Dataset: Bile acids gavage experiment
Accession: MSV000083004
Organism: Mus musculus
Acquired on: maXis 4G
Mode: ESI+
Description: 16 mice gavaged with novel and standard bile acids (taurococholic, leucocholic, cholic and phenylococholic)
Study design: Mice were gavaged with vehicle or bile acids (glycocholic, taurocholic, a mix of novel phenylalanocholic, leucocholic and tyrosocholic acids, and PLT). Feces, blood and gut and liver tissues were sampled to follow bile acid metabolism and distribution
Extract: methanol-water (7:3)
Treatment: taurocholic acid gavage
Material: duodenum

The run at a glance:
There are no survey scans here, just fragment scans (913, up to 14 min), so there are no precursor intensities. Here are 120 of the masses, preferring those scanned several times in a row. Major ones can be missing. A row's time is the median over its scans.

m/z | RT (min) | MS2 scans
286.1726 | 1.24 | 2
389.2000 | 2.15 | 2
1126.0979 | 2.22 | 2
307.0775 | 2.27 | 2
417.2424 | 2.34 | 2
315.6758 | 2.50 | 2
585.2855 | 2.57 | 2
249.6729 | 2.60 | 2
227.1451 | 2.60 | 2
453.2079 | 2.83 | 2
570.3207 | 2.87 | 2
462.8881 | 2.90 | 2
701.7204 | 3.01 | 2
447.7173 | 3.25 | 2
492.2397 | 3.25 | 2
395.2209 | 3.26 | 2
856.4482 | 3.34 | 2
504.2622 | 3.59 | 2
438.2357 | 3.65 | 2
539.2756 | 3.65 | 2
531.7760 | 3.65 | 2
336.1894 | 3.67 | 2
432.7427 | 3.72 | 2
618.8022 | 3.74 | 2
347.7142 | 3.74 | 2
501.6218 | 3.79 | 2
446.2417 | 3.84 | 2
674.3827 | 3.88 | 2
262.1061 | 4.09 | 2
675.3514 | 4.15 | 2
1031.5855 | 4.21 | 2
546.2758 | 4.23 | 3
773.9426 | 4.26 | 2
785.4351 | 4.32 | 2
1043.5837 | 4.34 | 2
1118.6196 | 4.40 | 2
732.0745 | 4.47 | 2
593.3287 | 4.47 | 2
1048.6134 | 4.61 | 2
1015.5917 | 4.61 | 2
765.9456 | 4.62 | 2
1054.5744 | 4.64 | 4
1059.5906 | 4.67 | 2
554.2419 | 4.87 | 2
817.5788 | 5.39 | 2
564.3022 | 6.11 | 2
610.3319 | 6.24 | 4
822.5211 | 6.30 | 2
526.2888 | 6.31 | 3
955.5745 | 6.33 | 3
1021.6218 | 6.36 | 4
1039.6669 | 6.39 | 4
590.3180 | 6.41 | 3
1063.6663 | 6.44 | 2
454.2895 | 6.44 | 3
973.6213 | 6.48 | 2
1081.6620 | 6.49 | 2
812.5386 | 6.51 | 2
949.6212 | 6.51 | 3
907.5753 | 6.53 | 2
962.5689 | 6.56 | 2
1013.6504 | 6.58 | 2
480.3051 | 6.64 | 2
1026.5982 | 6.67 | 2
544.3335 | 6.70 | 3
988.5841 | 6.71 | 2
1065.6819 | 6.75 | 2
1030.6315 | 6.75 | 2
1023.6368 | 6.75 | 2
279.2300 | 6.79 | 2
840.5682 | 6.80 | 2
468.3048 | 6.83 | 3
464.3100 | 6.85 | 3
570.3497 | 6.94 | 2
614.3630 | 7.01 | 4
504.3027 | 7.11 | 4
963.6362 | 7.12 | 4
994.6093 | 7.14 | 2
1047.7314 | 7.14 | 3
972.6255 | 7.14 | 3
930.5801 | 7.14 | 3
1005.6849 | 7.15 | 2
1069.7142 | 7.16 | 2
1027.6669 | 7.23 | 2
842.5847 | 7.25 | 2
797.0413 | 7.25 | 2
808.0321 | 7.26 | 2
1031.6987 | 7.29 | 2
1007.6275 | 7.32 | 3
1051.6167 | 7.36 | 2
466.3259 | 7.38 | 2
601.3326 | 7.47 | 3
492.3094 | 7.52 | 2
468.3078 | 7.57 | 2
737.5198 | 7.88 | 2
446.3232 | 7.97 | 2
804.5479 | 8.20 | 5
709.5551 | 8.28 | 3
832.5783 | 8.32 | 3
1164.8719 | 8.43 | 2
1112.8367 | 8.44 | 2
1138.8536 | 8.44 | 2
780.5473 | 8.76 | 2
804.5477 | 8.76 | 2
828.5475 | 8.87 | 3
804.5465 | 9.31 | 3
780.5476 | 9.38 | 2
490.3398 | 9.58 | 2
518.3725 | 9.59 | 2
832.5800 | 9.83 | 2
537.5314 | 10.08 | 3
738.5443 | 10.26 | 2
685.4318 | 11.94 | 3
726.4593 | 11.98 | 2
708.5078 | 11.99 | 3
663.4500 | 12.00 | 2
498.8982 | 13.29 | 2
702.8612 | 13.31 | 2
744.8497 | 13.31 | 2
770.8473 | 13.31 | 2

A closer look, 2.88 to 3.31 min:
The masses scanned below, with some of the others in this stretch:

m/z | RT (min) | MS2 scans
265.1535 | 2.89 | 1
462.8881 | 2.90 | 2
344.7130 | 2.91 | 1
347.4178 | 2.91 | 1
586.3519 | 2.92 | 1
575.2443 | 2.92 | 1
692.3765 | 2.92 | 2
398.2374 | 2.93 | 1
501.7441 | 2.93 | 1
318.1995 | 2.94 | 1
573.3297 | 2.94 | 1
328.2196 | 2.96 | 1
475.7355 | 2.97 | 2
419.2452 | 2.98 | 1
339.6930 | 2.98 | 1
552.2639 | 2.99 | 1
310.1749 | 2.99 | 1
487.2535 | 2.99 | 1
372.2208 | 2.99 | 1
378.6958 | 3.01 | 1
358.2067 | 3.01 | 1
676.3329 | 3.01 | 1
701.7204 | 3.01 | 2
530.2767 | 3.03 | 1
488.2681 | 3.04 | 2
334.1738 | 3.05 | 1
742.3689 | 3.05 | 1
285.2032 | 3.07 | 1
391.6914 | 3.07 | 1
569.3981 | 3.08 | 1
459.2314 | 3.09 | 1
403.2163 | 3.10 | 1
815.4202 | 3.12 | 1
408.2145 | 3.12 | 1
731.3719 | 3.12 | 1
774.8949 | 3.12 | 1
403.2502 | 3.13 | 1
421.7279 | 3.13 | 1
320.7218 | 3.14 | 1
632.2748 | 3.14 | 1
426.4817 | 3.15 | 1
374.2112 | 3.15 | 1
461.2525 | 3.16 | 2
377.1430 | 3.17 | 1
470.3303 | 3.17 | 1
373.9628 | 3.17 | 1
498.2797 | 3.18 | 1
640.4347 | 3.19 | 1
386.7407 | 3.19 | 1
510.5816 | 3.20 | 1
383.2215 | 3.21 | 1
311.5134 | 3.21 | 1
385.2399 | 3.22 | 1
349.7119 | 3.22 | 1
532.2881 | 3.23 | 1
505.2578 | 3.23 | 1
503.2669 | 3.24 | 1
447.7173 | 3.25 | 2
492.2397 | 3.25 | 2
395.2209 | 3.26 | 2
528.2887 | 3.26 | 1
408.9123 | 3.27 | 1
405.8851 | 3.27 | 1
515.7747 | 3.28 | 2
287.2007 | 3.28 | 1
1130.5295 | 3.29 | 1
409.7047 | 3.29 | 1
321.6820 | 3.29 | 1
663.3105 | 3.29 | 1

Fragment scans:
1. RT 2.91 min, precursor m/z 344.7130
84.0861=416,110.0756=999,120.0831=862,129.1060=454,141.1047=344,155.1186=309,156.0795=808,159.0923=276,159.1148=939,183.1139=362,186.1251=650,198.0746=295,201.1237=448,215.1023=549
Unassigned.

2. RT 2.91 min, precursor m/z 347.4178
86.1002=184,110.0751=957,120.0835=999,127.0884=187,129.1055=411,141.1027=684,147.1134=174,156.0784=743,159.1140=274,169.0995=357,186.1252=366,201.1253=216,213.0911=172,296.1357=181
Small ions: 147.1134 C6H15N2O2+, 141.1027 C7H13N2O+.

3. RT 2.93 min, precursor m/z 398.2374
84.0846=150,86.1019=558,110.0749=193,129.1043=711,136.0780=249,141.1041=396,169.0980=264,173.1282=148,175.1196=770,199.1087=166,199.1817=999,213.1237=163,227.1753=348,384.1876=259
Small ions: 169.0980 C8H13N2O2+.

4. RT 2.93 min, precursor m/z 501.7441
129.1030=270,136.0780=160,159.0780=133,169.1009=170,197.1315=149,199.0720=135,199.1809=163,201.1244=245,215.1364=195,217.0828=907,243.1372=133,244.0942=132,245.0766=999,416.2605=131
Small ions: 129.1030 C6H13N2O+.

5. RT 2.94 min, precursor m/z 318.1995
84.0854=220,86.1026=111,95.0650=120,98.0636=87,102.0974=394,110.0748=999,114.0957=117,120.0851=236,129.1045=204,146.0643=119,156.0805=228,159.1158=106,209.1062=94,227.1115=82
Best ion formula, uncertain: C14H28N3O5+. A better scan would help confirm this. Much of the strong signal is not assigned to this ion.

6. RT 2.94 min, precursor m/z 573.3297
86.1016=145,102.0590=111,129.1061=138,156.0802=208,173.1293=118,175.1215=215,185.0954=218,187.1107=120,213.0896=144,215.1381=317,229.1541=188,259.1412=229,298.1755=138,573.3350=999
Small ions: 173.1293 C8H17N2O2+.

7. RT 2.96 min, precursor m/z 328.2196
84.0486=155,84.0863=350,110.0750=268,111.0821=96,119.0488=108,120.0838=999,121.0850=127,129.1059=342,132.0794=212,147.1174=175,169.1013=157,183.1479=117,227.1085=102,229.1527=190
Best ion formula, uncertain: C16H30N3O4+. A better scan would help confirm this. Much of the strong signal is not assigned to this ion.

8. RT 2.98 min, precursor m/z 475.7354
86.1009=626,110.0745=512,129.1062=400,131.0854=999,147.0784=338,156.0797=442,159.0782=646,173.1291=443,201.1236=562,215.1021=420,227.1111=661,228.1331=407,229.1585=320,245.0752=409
Small ions: 173.1291 C8H17N2O2+, 131.0854 C10H11+.

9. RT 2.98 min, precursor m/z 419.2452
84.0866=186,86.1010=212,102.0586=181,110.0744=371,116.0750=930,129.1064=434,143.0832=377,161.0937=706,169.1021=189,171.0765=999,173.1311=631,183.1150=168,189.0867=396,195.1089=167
Best ion formula, uncertain: C18H35N4O7+. A better scan would help confirm this. Much of the strong signal is not assigned to this ion.

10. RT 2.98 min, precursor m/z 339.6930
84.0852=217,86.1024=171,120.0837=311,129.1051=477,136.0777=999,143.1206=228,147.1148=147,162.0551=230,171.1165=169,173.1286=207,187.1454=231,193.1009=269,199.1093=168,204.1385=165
No confident match or formula.

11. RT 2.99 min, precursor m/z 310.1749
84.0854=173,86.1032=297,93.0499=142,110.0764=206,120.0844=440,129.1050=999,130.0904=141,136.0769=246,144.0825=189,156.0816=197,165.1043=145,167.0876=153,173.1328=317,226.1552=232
No annotation.

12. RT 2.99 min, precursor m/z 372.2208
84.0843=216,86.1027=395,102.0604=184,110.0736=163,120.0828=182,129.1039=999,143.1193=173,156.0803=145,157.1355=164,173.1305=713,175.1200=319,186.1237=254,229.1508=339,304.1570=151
Not annotated.

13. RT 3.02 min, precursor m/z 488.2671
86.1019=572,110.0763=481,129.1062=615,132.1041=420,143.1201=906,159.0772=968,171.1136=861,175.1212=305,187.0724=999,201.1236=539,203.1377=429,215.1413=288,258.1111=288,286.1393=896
C21H38N5O8+; most likely C21H37N5O8 as [M+H]+. No structure assigned. A better scan would help confirm this. Estimated probability 0.80.
Assigned peaks: m/z 201.1236 C9H17N2O3+ | m/z 187.0724 C7H11N2O4+ | m/z 171.1136 C8H15N2O2+ | m/z 159.0772 C6H11N2O3+

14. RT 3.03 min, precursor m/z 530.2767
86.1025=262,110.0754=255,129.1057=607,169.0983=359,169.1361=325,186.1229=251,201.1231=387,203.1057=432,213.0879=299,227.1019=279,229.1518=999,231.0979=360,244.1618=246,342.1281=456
C23H40N5O9+; most likely C23H39N5O9 as [M+H]+. No structure assigned. A better scan would help confirm this. Estimated probability 0.74.
Assigned peaks: m/z 342.1281 C9H20N5O9+ loss of C14H20 | m/z 231.0979 C9H15N2O5+ | m/z 227.1019 C8H13N5O3+• | m/z 213.0879 C9H13N2O4+ | m/z 203.1057 C11H13N3O+• | m/z 169.0983 C8H13N2O2+

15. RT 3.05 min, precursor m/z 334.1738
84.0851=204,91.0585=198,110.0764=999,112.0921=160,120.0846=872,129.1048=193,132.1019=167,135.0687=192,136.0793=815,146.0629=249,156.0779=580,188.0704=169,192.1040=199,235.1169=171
Best ion formula, uncertain: C17H24N3O4+. Much of the strong signal is not assigned to this ion.

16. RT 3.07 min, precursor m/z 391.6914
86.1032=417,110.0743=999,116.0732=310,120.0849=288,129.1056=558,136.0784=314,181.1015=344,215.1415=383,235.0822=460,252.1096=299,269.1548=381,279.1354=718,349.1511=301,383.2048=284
Unknown.

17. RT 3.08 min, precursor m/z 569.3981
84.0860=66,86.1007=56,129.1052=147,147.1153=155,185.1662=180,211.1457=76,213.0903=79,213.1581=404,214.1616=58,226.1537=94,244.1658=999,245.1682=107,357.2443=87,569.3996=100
C28H53N6O6+; most likely C28H52N6O6 as [M+H]+. No structure assigned. Estimated probability 0.73.
Assigned peaks: m/z 569.3996 C28H53N6O6+ (precursor) | m/z 244.1658 C11H22N3O3+ | m/z 211.1457 C11H19N2O2+ | m/z 185.1662 C10H21N2O+

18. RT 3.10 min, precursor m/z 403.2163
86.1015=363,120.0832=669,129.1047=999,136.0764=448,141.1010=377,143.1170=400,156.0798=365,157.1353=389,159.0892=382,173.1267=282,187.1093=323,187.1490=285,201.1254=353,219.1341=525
Small ions: 136.0764 C8H10NO+. Possible markers: 136.0764 (tyrosine immonium).

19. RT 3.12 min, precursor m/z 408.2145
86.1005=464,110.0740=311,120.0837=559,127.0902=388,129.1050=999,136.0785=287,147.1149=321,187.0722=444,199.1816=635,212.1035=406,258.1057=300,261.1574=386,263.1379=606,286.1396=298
No confident match or formula.

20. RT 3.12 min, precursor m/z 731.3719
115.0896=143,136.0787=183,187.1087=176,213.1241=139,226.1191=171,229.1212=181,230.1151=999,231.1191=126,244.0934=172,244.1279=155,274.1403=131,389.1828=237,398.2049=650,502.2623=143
No confident match or formula.

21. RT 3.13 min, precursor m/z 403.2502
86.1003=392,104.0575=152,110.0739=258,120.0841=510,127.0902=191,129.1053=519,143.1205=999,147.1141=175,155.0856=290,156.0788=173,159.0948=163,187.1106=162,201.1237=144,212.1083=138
Best ion formula, uncertain: C18H35N4O6+. A better scan would help confirm this. Much of the strong signal is not assigned to this ion.

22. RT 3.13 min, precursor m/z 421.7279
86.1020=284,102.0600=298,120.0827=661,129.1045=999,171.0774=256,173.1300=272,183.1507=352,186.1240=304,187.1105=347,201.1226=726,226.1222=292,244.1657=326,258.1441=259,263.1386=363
Small ions: 171.0774 C7H11N2O3+.

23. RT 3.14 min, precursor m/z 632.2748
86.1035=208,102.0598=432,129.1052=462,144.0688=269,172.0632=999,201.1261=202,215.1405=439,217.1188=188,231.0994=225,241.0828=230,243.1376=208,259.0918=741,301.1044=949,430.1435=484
Best ion formula, uncertain: C26H42N5O13+. Estimated probability 0.66.
Ranked candidates for C26H41N5O13 [M+H]+: CC(=O)NC(CCC(=O)O)C(=O)NC(CCC(=O)O)C(=O)NC(CCC(=O)O)C(=O)NC(CC(C)C)C(=O)NC(C)C(=O)O (in silico) 0.08 | CCC(C)C(NC(=O)C(CCC(=O)O)NC(=O)C(CCC(=O)O)NC(=O)C(CCC(=O)O)NC(C)=O)C(=O)NC(C)C(=O)O (in silico) 0.03 | none of these 0.89
Assigned peaks: m/z 430.1435 C12H24N5O12+ | m/z 301.1044 C12H17N2O7+ | m/z 243.1376 C14H17N3O+• | m/z 241.0828 C10H13N2O5+ | m/z 231.0994 C9H15N2O5+ | m/z 217.1188 C9H17N2O4+ | m/z 215.1405 C10H19N2O3+ | m/z 201.1261 C12H15N3+• | m/z 172.0632 C8H6N5+ | m/z 144.0688 C9H8N2+•

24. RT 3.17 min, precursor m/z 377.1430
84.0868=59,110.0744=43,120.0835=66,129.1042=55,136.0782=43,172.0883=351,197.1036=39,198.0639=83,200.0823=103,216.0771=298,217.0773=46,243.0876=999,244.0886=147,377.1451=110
Level 3: C17H20N4O6 | [M+H]+ | Riboflavin or isomer | Cc1cc2nc3c(=O)[nH]c(=O)nc-3n(CC(O)C(O)C(O)CO)c2cc1C. Belongs to Pteridines and derivatives.
Assigned peaks: m/z 377.1451 C17H21N4O6+ (precursor) | m/z 217.0773 C15H9N2+ | m/z 216.0771 C11H10N3O2+ loss of C6H11NO4 | m/z 200.0823 C11H10N3O+ loss of C6H11NO5 | m/z 172.0883 C10H10N3+

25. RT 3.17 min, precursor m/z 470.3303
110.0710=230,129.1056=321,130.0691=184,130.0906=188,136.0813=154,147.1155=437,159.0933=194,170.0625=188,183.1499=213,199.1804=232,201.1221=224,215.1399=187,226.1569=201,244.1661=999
Best ion formula, uncertain: C23H44N5O5+. Estimated probability 0.52.
Assigned peaks: m/z 244.1661 C11H22N3O3+ | m/z 215.1399 C10H19N2O3+ | m/z 199.1804 C11H23N2O+ | m/z 183.1499 C10H19N2O+ | m/z 110.0710 C5H8N3+

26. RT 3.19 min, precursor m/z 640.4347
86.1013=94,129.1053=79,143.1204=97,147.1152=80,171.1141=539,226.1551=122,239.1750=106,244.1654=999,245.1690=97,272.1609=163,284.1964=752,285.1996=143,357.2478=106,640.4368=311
C31H58N7O7+; most likely C31H57N7O7 as [M+H]+. No structure assigned. Estimated probability 0.87.
Assigned peaks: m/z 640.4368 C31H58N7O7+ (precursor) | m/z 357.2478 C12H33N6O6+ | m/z 284.1964 C12H24N6O2+• | m/z 272.1609 C12H22N3O4+ | m/z 239.1750 C11H21N5O+• | m/z 226.1551 C11H20N3O2+ | m/z 171.1141 C8H15N2O2+

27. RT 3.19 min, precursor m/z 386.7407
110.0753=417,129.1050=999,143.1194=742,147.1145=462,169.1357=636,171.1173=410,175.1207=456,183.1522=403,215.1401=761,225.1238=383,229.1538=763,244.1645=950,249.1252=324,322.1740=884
Small ions: 171.1173 C13H15+.

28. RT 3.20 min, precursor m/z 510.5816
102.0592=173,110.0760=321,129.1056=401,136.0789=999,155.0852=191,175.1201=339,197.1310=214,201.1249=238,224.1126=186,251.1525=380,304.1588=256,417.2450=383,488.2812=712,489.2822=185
Unassigned.

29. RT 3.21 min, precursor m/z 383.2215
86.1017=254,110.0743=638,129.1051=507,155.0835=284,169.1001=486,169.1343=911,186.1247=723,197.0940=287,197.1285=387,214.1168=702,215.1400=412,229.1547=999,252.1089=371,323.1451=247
Small ions: 169.1343 C9H17N2O+.

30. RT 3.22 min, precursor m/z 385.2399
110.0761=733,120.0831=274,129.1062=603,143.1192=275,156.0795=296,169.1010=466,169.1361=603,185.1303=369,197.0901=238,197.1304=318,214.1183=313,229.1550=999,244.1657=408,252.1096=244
Small ions: 143.1192 C7H15N2O+.

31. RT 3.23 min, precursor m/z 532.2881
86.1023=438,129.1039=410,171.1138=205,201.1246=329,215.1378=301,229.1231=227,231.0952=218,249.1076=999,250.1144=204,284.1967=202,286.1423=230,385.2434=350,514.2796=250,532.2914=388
Small ions: 171.1138 C8H15N2O2+.

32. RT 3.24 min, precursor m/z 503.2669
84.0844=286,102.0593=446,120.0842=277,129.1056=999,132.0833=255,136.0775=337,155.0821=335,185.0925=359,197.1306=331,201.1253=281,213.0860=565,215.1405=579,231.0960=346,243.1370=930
Small ions: 155.0821 C7H11N2O2+.

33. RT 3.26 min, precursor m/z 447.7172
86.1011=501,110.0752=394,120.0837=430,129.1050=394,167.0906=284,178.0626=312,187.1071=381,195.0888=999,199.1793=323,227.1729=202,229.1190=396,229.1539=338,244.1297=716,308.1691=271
No annotation.

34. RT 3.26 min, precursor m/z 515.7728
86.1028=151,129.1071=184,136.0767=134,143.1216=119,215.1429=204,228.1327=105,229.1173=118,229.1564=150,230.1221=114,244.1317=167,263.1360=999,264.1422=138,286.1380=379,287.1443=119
Small ions: 136.0767 C8H10NO+.

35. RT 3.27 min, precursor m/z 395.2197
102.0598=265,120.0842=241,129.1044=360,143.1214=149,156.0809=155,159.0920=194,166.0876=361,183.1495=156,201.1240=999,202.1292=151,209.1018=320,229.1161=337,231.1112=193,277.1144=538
Small ions: 166.0876 C9H12NO2+, 159.0920 C10H11N2+, 156.0809 C11H10N+. Possible markers: 159.0920 (tryptophan immonium).

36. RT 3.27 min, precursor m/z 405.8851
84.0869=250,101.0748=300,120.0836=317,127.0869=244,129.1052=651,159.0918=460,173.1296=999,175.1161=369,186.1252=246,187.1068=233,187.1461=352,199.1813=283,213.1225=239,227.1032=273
Small ions: 159.0918 C10H11N2+. Possible markers: 159.0918 (tryptophan immonium).

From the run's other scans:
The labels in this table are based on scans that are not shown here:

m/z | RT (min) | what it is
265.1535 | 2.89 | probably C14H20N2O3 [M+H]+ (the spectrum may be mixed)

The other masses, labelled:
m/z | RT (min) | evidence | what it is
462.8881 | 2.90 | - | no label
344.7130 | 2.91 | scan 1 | no label
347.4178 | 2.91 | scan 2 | no label
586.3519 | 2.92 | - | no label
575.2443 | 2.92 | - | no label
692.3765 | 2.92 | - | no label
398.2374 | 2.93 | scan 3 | no label
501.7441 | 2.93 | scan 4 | no label
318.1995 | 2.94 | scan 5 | tentatively C14H28N3O5+ (the spectrum may be mixed)
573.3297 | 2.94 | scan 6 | no label
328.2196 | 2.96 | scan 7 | tentatively C16H30N3O4+ (the spectrum may be mixed)
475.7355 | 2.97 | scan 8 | no label
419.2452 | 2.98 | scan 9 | tentatively C18H35N4O7+ (the spectrum may be mixed)
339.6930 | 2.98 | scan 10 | no label
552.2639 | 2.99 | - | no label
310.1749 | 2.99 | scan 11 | no label
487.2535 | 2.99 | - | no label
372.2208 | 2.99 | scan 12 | no label
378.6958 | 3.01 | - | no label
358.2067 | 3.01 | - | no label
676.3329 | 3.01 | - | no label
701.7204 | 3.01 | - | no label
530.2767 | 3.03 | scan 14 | probably C23H39N5O9 [M+H]+
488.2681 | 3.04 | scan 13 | probably C21H37N5O8 [M+H]+
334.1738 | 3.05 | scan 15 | tentatively C17H24N3O4+ (the spectrum may be mixed)
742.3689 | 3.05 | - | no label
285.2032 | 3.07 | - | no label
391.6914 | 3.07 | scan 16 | no label
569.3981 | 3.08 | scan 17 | probably C28H52N6O6 [M+H]+
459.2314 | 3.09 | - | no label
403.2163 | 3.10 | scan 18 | no label
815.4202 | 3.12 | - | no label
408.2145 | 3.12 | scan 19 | no label
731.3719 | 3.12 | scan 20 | no label
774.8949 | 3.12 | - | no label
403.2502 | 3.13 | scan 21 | tentatively C18H35N4O6+ (the spectrum may be mixed)
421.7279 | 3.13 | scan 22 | no label
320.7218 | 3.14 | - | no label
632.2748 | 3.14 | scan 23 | tentatively C26H42N5O13+
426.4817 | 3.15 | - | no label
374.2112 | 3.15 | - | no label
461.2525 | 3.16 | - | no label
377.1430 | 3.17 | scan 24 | tentatively Riboflavin or an isomer, C17H20N4O6 [M+H]+
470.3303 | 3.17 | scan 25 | tentatively C23H44N5O5+
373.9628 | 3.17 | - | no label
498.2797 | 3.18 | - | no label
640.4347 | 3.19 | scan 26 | probably C31H57N7O7 [M+H]+
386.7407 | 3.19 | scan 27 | no label
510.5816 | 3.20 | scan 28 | no label
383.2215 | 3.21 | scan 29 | no label
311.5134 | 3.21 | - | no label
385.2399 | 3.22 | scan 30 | no label
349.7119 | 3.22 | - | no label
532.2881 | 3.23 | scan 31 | no label
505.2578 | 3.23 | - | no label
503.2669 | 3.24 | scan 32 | no label
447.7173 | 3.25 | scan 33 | no label
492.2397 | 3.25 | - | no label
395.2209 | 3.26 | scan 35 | no label
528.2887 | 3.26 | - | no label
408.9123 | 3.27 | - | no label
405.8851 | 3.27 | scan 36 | no label
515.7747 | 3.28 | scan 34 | no label
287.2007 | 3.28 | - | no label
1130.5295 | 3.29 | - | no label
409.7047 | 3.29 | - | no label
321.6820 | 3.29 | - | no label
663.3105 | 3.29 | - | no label